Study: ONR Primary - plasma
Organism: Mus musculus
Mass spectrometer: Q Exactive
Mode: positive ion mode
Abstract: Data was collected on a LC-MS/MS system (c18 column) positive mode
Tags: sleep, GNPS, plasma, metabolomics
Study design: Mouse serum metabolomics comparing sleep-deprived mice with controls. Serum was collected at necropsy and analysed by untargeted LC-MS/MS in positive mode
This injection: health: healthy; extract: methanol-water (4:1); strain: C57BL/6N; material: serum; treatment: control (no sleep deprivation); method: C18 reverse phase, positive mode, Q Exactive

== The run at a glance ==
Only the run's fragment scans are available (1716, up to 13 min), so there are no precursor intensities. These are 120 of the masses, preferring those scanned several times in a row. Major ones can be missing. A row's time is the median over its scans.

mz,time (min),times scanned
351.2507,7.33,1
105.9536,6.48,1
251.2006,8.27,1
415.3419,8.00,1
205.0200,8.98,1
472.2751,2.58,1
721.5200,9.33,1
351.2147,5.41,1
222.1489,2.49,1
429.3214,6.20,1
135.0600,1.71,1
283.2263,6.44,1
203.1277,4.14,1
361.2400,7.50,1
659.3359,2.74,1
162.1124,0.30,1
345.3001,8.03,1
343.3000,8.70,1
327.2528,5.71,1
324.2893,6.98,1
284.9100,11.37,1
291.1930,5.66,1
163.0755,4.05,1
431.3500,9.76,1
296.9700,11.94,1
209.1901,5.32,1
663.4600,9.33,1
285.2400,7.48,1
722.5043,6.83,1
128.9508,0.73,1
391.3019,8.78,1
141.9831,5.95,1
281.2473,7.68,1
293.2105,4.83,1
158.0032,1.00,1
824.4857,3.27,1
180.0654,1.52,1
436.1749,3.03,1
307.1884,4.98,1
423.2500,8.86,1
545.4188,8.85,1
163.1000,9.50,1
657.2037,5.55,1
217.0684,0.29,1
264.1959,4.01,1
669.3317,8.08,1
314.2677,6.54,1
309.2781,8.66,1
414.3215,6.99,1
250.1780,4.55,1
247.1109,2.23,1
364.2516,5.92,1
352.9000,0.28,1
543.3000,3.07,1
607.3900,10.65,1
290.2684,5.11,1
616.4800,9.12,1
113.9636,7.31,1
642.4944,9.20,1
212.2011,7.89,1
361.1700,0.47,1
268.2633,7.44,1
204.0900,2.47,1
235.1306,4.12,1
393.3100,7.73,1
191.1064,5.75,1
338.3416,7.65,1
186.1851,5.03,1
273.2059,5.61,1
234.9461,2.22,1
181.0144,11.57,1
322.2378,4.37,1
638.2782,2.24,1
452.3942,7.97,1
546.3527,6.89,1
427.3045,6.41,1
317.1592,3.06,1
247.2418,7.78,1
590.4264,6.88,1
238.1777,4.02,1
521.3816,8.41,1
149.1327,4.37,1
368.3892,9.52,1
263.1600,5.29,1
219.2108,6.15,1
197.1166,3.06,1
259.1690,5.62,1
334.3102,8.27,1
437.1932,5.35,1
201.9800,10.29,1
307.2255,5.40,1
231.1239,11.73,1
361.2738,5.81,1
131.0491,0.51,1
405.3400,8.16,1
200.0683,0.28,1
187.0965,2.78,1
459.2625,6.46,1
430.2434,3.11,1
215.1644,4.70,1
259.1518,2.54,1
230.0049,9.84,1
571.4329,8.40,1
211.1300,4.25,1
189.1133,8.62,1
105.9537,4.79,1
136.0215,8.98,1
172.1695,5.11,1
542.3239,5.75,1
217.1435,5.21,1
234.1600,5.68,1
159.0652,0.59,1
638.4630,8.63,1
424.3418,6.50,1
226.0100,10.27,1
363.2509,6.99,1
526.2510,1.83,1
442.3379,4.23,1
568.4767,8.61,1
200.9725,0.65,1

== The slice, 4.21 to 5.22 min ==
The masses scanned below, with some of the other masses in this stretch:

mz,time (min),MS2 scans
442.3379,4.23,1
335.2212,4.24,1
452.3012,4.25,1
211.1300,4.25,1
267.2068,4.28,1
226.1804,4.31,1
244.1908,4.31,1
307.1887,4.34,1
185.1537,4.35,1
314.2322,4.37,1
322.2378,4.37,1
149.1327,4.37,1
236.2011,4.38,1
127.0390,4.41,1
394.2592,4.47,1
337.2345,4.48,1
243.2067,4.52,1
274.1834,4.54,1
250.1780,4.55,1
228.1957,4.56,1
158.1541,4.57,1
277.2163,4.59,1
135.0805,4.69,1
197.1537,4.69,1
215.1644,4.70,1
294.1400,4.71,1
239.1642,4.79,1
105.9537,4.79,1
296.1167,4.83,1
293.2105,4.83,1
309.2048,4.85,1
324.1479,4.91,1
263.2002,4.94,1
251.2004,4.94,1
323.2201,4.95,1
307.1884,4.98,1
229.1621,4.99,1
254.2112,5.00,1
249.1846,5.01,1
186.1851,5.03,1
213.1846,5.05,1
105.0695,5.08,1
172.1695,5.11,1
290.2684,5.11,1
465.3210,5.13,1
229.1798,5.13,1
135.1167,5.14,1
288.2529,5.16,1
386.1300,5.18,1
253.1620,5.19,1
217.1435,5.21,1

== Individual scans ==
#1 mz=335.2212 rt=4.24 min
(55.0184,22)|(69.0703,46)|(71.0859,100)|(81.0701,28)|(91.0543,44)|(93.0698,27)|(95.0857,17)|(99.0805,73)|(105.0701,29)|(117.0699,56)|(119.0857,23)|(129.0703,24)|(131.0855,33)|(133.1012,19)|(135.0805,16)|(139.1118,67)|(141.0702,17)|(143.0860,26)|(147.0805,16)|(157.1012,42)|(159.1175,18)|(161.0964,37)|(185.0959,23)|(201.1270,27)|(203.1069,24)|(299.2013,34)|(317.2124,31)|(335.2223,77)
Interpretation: The ion is C20H31O4+. Estimated probability 1.00.
Annotated peaks: 55.0184 = C3H3O+; 69.0703 = C5H9+; 71.0859 = C5H11+; 81.0701 = C6H9+; 91.0543 = C7H7+; 93.0698 = C7H9+; 95.0857 = C7H11+; 99.0805 = C6H11O+; 105.0701 = C8H9+; 117.0699 = C9H9+; 119.0857 = C9H11+; 129.0703 = C10H9+; 131.0855 = C10H11+; 133.1012 = C10H13+; 135.0805 = C9H11O+; 139.1118 = C9H15O+; 141.0702 = C11H9+; 143.0860 = C11H11+; 147.0805 = C10H11O+; 157.1012 = C12H13+; 159.1175 = C12H15+; 161.0964 = C11H13O+; 201.1270 = C14H17O+; 203.1069 = C13H15O2+; 299.2013 = C20H27O2+ (loss of 2 H2O); 317.2124 = C20H29O3+ (loss of H2O); 335.2223 = C20H31O4+ precursor

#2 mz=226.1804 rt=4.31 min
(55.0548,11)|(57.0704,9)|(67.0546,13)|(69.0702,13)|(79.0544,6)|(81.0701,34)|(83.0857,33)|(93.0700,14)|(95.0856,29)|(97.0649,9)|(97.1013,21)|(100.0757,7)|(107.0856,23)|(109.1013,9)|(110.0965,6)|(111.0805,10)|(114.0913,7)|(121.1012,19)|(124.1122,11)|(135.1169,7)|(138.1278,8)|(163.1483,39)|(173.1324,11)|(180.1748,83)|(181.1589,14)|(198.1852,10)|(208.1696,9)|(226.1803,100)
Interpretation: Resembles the [M+H-H2O]+ spectrum of FA 13:1;O2 (m/z 227.1642); the precursor differs by +HN -O. Ion formula C13H24NO2+. Likely change: O replaced by NH (such as acid to amide). Treat the relationship as a lead only.
Annotated peaks: 55.0548 = C4H7+; 57.0704 = C4H9+; 67.0546 = C5H7+; 69.0702 = C5H9+; 79.0544 = C6H7+; 81.0701 = C6H9+; 83.0857 = C6H11+; 93.0700 = C7H9+; 95.0856 = C7H11+; 97.0649 = C6H9O+; 97.1013 = C7H13+; 100.0757 = C5H10NO+; 107.0856 = C8H11+; 109.1013 = C8H13+; 110.0965 = C7H12N+; 111.0805 = C7H11O+; 114.0913 = C6H12NO+; 121.1012 = C9H13+; 124.1122 = C8H14N+; 135.1169 = C10H15+ (loss of C3H9NO2); 138.1278 = C9H16N+ (loss of C4H8O2); 163.1483 = C12H19+ (loss of CH5NO2); 180.1748 = C12H22N+ (loss of CH2O2); 181.1589 = C12H21O+ (loss of CH3NO); 226.1803 = C13H24NO2+ precursor

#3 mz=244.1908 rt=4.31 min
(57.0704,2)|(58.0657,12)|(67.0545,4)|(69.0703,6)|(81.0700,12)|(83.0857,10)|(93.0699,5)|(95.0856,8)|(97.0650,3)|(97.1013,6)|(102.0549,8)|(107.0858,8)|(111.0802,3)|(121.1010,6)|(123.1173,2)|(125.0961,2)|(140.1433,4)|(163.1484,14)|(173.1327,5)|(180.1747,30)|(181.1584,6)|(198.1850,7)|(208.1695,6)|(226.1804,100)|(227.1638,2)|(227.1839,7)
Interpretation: Likely formula C13H25NO3 ([M+H]+, ion C13H26NO3+). Estimated probability 0.97. Class: Fatty Acyls.
Annotated peaks: 58.0657 = C3H8N+; 69.0703 = C5H9+; 81.0700 = C6H9+; 83.0857 = C6H11+; 93.0699 = C7H9+; 95.0856 = C7H11+; 97.1013 = C7H13+; 102.0549 = C4H8NO2+; 107.0858 = C8H11+; 121.1010 = C9H13+; 140.1433 = C9H18N+; 163.1484 = C12H19+; 173.1327 = C13H17+; 180.1747 = C12H22N+ (loss of CH2O2 + H2O); 181.1584 = C12H21O+ (loss of CH5NO2); 198.1850 = C12H24NO+ (loss of CH2O2); 208.1695 = C13H22NO+ (loss of 2 H2O); 226.1804 = C13H24NO2+ (loss of H2O)
Ranked candidates for C13H25NO3 [M+H]+: 0.21 13-amino-13-oxotridecanoic acid, NC(=O)CCCCCCCCCCCC(=O)O (in silico); 0.79 none of these

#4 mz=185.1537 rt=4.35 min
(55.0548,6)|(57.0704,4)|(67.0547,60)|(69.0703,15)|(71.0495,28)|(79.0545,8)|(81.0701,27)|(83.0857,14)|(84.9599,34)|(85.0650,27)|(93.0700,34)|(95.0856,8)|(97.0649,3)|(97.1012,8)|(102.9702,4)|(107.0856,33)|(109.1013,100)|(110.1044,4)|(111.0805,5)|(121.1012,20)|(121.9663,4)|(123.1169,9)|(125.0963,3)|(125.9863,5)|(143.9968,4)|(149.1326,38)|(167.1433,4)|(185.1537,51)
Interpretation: The ion is C11H21O2+. Estimated probability 1.00.
Annotated peaks: 55.0548 = C4H7+; 57.0704 = C4H9+; 67.0547 = C5H7+; 69.0703 = C5H9+; 71.0495 = C4H7O+; 79.0545 = C6H7+; 81.0701 = C6H9+; 83.0857 = C6H11+; 85.0650 = C5H9O+; 93.0700 = C7H9+; 95.0856 = C7H11+ (loss of C4H10O2); 97.1012 = C7H13+ (loss of C4H8O2); 107.0856 = C8H11+; 109.1013 = C8H13+ (loss of C3H8O2); 111.0805 = C7H11O+ (loss of C4H10O); 121.1012 = C9H13+; 123.1169 = C9H15+ (loss of C2H6O2); 149.1326 = C11H17+ (loss of 2 H2O); 167.1433 = C11H19O+ (loss of H2O); 185.1537 = C11H21O2+ precursor
Ranked candidates: 0.11 undecane-2,10-dione, CC(=O)CCCCCCCC(C)=O as [M+H]+; 0.04 4,6-dihydroxy-9-methyldecan-2-one, CC(=O)CC(O)CC(O)CCC(C)C as [M+H-H2O]+; 0.85 none of these

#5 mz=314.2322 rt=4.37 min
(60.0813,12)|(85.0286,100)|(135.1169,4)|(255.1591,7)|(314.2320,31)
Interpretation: CAR 10:1, C17H32NO4, [M]+ (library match). The chain is known only by its carbons and double bonds. (acylcarnitine).
Annotated peaks: 60.0813 = C3H10N+; 85.0286 = C4H5O2+; 135.1169 = C10H15+; 255.1591 = C14H23O4+ (loss of C3H9N); 314.2320 = C17H32NO4+ precursor

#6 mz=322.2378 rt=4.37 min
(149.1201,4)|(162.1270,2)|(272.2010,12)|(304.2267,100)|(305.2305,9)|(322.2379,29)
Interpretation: Likely formula C19H31NO3 ([M+H]+, ion C19H32NO3+). Estimated probability 0.99.
Annotated peaks: 272.2010 = C18H26NO+; 304.2267 = C19H30NO2+ (loss of H2O); 322.2379 = C19H32NO3+ precursor

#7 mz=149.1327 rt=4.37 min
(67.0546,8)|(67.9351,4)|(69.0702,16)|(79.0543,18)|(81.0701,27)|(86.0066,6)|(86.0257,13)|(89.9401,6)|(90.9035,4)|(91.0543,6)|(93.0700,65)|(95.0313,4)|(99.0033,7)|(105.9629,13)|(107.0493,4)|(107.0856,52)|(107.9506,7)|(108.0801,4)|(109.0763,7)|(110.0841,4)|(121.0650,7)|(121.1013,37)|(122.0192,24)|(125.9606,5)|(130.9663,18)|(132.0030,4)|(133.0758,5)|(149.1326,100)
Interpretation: The ion is C11H17+. Estimated probability 1.00.
Annotated peaks: 67.0546 = C5H7+ (loss of C6H10); 69.0702 = C5H9+ (loss of C6H8); 79.0543 = C6H7+ (loss of C5H10); 81.0701 = C6H9+ (loss of C5H8); 91.0543 = C7H7+ (loss of C4H10); 93.0700 = C7H9+ (loss of C4H8); 107.0856 = C8H11+ (loss of C3H6); 121.1013 = C9H13+ (loss of C2H4); 149.1326 = C11H17+ precursor

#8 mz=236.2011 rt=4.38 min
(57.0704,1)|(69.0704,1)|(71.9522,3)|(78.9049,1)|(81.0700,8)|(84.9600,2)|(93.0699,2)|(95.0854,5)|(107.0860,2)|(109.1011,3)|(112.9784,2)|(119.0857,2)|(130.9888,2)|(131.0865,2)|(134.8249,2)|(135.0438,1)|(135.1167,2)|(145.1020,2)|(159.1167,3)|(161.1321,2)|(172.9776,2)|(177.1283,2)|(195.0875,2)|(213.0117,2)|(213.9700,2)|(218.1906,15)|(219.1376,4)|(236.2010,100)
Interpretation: The ion is C15H26NO+. Estimated probability 0.99.
Annotated peaks: 57.0704 = C4H9+; 69.0704 = C5H9+; 81.0700 = C6H9+; 93.0699 = C7H9+; 95.0854 = C7H11+; 107.0860 = C8H11+; 109.1011 = C8H13+; 119.0857 = C9H11+; 135.1167 = C10H15+; 159.1167 = C12H15+; 161.1321 = C12H17+ (loss of C3H9NO); 177.1283 = C12H17O+ (loss of C3H9N); 218.1906 = C15H24N+ (loss of H2O); 236.2010 = C15H26NO+ precursor

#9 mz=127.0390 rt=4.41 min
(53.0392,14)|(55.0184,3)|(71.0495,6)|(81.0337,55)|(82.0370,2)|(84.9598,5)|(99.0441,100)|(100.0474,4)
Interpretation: The ion is C6H7O3+. Estimated probability 1.00.
Annotated peaks: 53.0392 = C4H5+ (loss of C2H2O3); 71.0495 = C4H7O+ (loss of C2O2); 81.0337 = C5H5O+ (loss of CH2O2); 99.0441 = C5H7O2+ (loss of CO)

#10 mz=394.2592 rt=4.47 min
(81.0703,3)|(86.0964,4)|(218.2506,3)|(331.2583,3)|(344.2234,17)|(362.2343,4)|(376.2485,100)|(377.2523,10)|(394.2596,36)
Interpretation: Likely formula C22H35NO5 ([M+H]+, ion C22H36NO5+). Estimated probability 0.99. Class: Prenol lipids.
Annotated peaks: 344.2234 = C21H30NO3+; 362.2343 = C21H32NO4+ (loss of CH4O); 376.2485 = C22H34NO4+ (loss of H2O); 394.2596 = C22H36NO5+ precursor

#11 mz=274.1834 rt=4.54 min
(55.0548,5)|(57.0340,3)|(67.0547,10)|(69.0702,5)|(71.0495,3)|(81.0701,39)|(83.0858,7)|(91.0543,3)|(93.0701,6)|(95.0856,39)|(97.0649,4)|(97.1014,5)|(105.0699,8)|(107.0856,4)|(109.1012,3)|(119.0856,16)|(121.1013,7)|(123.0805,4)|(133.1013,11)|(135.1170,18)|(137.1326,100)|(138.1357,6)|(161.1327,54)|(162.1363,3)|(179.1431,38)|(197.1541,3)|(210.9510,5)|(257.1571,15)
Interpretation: The ion is C14H28NO2S+. Estimated probability 0.96.
Annotated peaks: 55.0548 = C4H7+; 67.0547 = C5H7+; 69.0702 = C5H9+; 81.0701 = C6H9+; 83.0858 = C6H11+; 93.0701 = C7H9+; 95.0856 = C7H11+; 97.0649 = C6H9O+; 97.1014 = C7H13+; 105.0699 = C8H9+; 119.0856 = C9H11+; 121.1013 = C9H13+; 123.0805 = C8H11O+; 133.1013 = C10H13+; 135.1170 = C10H15+; 137.1326 = C10H17+; 161.1327 = C12H17+; 179.1431 = C12H19O+; 257.1571 = C14H25O2S+ (loss of NH3)

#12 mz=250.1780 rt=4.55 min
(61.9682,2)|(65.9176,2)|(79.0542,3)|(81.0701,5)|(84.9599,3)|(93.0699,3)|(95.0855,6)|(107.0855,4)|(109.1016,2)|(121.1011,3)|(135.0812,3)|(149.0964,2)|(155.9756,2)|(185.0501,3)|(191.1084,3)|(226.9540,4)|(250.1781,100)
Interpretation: Tentatively 13-aminotridec-8-enoic acid, NCCCCC=CCCCCCCC(=O)O or a related isomer (C13H25NO2, [M+Na]+). Estimated probability 0.62. Class: Fatty Acyls. This ion alone may not settle the call.
Annotated peaks: 79.0542 = C6H7+; 81.0701 = C6H9+; 93.0699 = C7H9+; 95.0855 = C7H11+; 107.0855 = C8H11+; 109.1016 = C8H13+; 121.1011 = C9H13+; 135.0812 = C9H11O+; 149.0964 = C10H13O+; 250.1781 = C13H25NNaO2+ precursor

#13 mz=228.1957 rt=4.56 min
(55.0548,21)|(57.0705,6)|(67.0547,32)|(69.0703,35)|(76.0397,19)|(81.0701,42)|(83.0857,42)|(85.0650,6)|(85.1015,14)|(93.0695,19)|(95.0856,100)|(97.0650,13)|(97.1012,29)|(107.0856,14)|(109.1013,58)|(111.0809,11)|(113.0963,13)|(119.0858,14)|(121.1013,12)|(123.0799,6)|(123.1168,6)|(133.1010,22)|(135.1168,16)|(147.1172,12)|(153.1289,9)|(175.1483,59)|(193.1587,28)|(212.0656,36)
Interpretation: Appears at about the same time as scan 12, and the two masses fit one molecule, C13H25NO2, as [M+Na]+ there and [M+H]+ here. So this ion is probably C13H26NO2+.
Annotated peaks: 55.0548 = C4H7+; 57.0705 = C4H9+; 67.0547 = C5H7+; 69.0703 = C5H9+; 76.0397 = C2H6NO2+; 81.0701 = C6H9+; 83.0857 = C6H11+; 85.0650 = C5H9O+; 85.1015 = C6H13+; 93.0695 = C7H9+; 95.0856 = C7H11+; 97.0650 = C6H9O+; 97.1012 = C7H13+; 107.0856 = C8H11+; 109.1013 = C8H13+; 111.0809 = C7H11O+; 113.0963 = C7H13O+; 119.0858 = C9H11+; 121.1013 = C9H13+; 123.0799 = C8H11O+; 123.1168 = C9H15+; 133.1010 = C10H13+; 135.1168 = C10H15+; 147.1172 = C11H15+; 175.1483 = C13H19+ (loss of 2 H2O + NH3); 193.1587 = C13H21O+ (loss of H2O + NH3)

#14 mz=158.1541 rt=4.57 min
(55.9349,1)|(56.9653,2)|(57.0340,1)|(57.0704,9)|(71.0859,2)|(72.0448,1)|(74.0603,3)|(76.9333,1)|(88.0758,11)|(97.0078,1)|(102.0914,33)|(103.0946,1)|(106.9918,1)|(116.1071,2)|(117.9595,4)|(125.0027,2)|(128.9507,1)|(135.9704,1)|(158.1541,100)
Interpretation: Likely formula C9H19NO ([M+H]+, ion C9H20NO+). Estimated probability 0.98.
Annotated peaks: 57.0704 = C4H9+; 71.0859 = C5H11+ (loss of C4H9NO); 74.0603 = C3H8NO+ (loss of C6H12); 88.0758 = C4H10NO+ (loss of C5H10); 102.0914 = C5H12NO+ (loss of C4H8); 116.1071 = C6H14NO+ (loss of C3H6); 158.1541 = C9H20NO+ precursor

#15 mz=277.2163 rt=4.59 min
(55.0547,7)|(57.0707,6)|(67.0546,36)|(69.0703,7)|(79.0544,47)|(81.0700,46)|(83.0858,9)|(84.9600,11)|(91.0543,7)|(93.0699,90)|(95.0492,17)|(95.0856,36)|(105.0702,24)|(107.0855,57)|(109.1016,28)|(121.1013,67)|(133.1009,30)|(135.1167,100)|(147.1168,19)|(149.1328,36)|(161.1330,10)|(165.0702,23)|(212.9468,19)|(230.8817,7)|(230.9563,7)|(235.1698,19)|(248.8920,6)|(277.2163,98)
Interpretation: The ion is C18H29O2+. Estimated probability 1.00. Class: Fatty Acyls.
Annotated peaks: 55.0547 = C4H7+; 57.0707 = C4H9+; 67.0546 = C5H7+; 69.0703 = C5H9+; 79.0544 = C6H7+; 81.0700 = C6H9+; 83.0858 = C6H11+; 91.0543 = C7H7+; 93.0699 = C7H9+; 95.0492 = C6H7O+; 95.0856 = C7H11+; 105.0702 = C8H9+; 107.0855 = C8H11+; 109.1016 = C8H13+; 121.1013 = C9H13+; 133.1009 = C10H13+; 135.1167 = C10H15+; 147.1168 = C11H15+; 149.1328 = C11H17+; 161.1330 = C12H17+; 235.1698 = C15H23O2+ (loss of C3H6); 277.2163 = C18H29O2+ precursor

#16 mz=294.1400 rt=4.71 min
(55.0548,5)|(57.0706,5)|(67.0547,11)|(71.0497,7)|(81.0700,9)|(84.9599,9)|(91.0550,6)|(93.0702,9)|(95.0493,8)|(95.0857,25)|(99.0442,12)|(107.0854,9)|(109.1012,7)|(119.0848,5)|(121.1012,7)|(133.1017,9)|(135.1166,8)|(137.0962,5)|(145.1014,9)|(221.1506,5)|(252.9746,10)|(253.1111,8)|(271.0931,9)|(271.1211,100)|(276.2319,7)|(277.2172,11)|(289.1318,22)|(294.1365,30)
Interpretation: Low-mass fragments fit 93.0702 C7H9+, 91.0550 C7H7+, 81.0700 C6H9+, 71.0497 C4H7O+, 67.0547 C5H7+, 57.0706 C4H9+, 55.0548 C4H7+.

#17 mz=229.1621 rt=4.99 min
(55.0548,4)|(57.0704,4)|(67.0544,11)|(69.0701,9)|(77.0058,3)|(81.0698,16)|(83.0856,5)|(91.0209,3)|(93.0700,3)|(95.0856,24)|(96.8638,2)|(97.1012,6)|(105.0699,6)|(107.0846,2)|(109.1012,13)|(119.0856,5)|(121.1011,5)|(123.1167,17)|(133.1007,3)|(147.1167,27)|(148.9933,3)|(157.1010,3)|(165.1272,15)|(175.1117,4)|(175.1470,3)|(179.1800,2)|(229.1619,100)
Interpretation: Likely formula C13H24OS ([M+H]+, ion C13H25OS+). This scan alone may not settle the call. Estimated probability 0.76.
Annotated peaks: 55.0548 = C4H7+; 57.0704 = C4H9+; 67.0544 = C5H7+; 69.0701 = C5H9+; 77.0058 = C2H5OS+; 81.0698 = C6H9+; 83.0856 = C6H11+; 91.0209 = C3H7OS+; 93.0700 = C7H9+; 95.0856 = C7H11+; 97.1012 = C7H13+; 105.0699 = C8H9+; 109.1012 = C8H13+; 119.0856 = C9H11+; 121.1011 = C9H13+; 123.1167 = C9H15+; 133.1007 = C10H13+; 147.1167 = C11H15+; 165.1272 = C11H17O+; 179.1800 = C13H23+ (loss of H2OS); 229.1619 = C13H25OS+ precursor

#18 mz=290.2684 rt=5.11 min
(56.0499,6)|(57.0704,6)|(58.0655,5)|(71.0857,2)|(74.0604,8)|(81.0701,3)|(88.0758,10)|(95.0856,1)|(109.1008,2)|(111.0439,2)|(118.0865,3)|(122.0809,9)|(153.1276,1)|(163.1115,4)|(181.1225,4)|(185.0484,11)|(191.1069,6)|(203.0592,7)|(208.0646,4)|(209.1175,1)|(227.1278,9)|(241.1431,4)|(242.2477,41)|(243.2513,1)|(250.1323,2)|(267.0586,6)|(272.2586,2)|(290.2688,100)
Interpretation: Ion formula probably C16H36NO3+. Estimated probability 0.84.
Annotated peaks: 56.0499 = C3H6N+; 57.0704 = C4H9+; 58.0655 = C3H8N+; 71.0857 = C5H11+; 74.0604 = C3H8NO+; 81.0701 = C6H9+; 88.0758 = C4H10NO+; 109.1008 = C8H13+; 118.0865 = C5H12NO2+; 122.0809 = C4H12NO3+; 242.2477 = C15H32NO+ (loss of CH4O2); 272.2586 = C16H34NO2+ (loss of H2O); 290.2688 = C16H36NO3+ precursor
Ranked candidates for C16H32O3 [M+NH4]+: 0.07 16-hydroxypalmitic acid, O=C(O)CCCCCCCCCCCCCCCO; 0.03 hydroxyhexadecanoate, CCCCCCCCCCCCCCC(O)C(=O)O; 0.90 none of these

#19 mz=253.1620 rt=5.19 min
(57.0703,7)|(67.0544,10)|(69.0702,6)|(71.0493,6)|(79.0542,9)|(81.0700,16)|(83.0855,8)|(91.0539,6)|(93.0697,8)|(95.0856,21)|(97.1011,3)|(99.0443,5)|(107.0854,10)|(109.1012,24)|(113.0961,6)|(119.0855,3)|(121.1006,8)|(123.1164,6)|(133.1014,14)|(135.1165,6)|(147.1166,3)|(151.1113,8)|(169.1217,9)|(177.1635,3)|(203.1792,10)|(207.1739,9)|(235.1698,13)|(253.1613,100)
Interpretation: Ranked ion formulas (unconfirmed): C15H25OS+, score 0.46. Low-mass fragments fit 147.1166 C11H15+, 135.1165 C10H15+, 133.1014 C10H13+, 123.1164 C9H15+, 121.1006 C9H13+, 119.0855 C9H11+, 113.0961 C7H13O+, 109.1012 C8H13+, 107.0854 C8H11+, 97.1011 C7H13+, 95.0856 C7H11+, 93.0697 C7H9+, 91.0539 C7H7+, 83.0855 C6H11+, 81.0700 C6H9+, 79.0542 C6H7+, 71.0493 C4H7O+, 69.0702 C5H9+, 67.0544 C5H7+, 57.0703 C4H9+.

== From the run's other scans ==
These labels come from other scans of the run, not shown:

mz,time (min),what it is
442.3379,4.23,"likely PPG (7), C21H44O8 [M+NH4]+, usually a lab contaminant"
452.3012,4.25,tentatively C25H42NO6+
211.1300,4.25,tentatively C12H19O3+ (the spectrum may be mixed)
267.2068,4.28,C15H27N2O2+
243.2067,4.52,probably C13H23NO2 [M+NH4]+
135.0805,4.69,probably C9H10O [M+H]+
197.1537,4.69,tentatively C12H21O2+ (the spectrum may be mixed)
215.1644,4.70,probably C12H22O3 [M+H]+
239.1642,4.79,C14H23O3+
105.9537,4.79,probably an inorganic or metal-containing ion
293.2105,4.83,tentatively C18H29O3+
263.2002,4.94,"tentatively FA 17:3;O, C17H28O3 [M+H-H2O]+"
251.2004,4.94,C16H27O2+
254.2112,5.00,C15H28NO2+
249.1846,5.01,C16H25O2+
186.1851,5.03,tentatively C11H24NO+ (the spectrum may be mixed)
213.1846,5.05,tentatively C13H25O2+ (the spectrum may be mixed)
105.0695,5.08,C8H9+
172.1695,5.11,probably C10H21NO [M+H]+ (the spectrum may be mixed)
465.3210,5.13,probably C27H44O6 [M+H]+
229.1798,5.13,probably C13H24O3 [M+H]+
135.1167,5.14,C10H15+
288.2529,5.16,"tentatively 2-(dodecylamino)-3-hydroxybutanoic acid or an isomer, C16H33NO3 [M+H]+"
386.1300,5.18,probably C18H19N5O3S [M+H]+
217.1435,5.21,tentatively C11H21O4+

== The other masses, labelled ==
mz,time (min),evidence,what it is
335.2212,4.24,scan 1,C20H31O4+
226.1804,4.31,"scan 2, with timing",probably [M+H-H2O]+ of the molecule that gives 244.1908 (C13H25NO3)
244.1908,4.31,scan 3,probably C13H25NO3 [M+H]+
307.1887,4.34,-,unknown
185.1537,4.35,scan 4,C11H21O2+
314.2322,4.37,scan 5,"putatively CAR 10:1, C17H32NO4 [M]+"
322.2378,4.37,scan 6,probably C19H31NO3 [M+H]+
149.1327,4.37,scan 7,C11H17+
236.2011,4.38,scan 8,C15H26NO+
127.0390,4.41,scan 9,C6H7O3+
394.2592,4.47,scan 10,probably C22H35NO5 [M+H]+
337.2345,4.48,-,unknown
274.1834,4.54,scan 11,C14H28NO2S+
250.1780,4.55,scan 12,"tentatively 13-aminotridec-8-enoic acid or an isomer, C13H25NO2 [M+Na]+"
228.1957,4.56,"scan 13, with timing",probably [M+H]+ of the molecule that gives 250.1780 (tentatively 13-aminotridec-8-enoic acid or an isomer)
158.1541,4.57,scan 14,probably C9H19NO [M+H]+
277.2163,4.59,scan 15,C18H29O2+
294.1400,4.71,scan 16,unknown
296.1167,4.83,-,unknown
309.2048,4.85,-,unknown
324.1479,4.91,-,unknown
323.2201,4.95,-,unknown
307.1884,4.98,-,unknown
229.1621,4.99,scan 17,probably C13H24OS [M+H]+
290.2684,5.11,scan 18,tentatively C16H36NO3+
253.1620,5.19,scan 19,unknown

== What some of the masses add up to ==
- At 4.31 min, 2 masses probably come from one molecule, C13H25NO3: 244.1908 [M+H]+ and 226.1804 [M+H-H2O]+.
- At 4.55 min, 2 masses probably come from one molecule, tentatively 13-aminotridec-8-enoic acid or an isomer (C13H25NO2): 250.1780 [M+Na]+ and 228.1957 [M+H]+.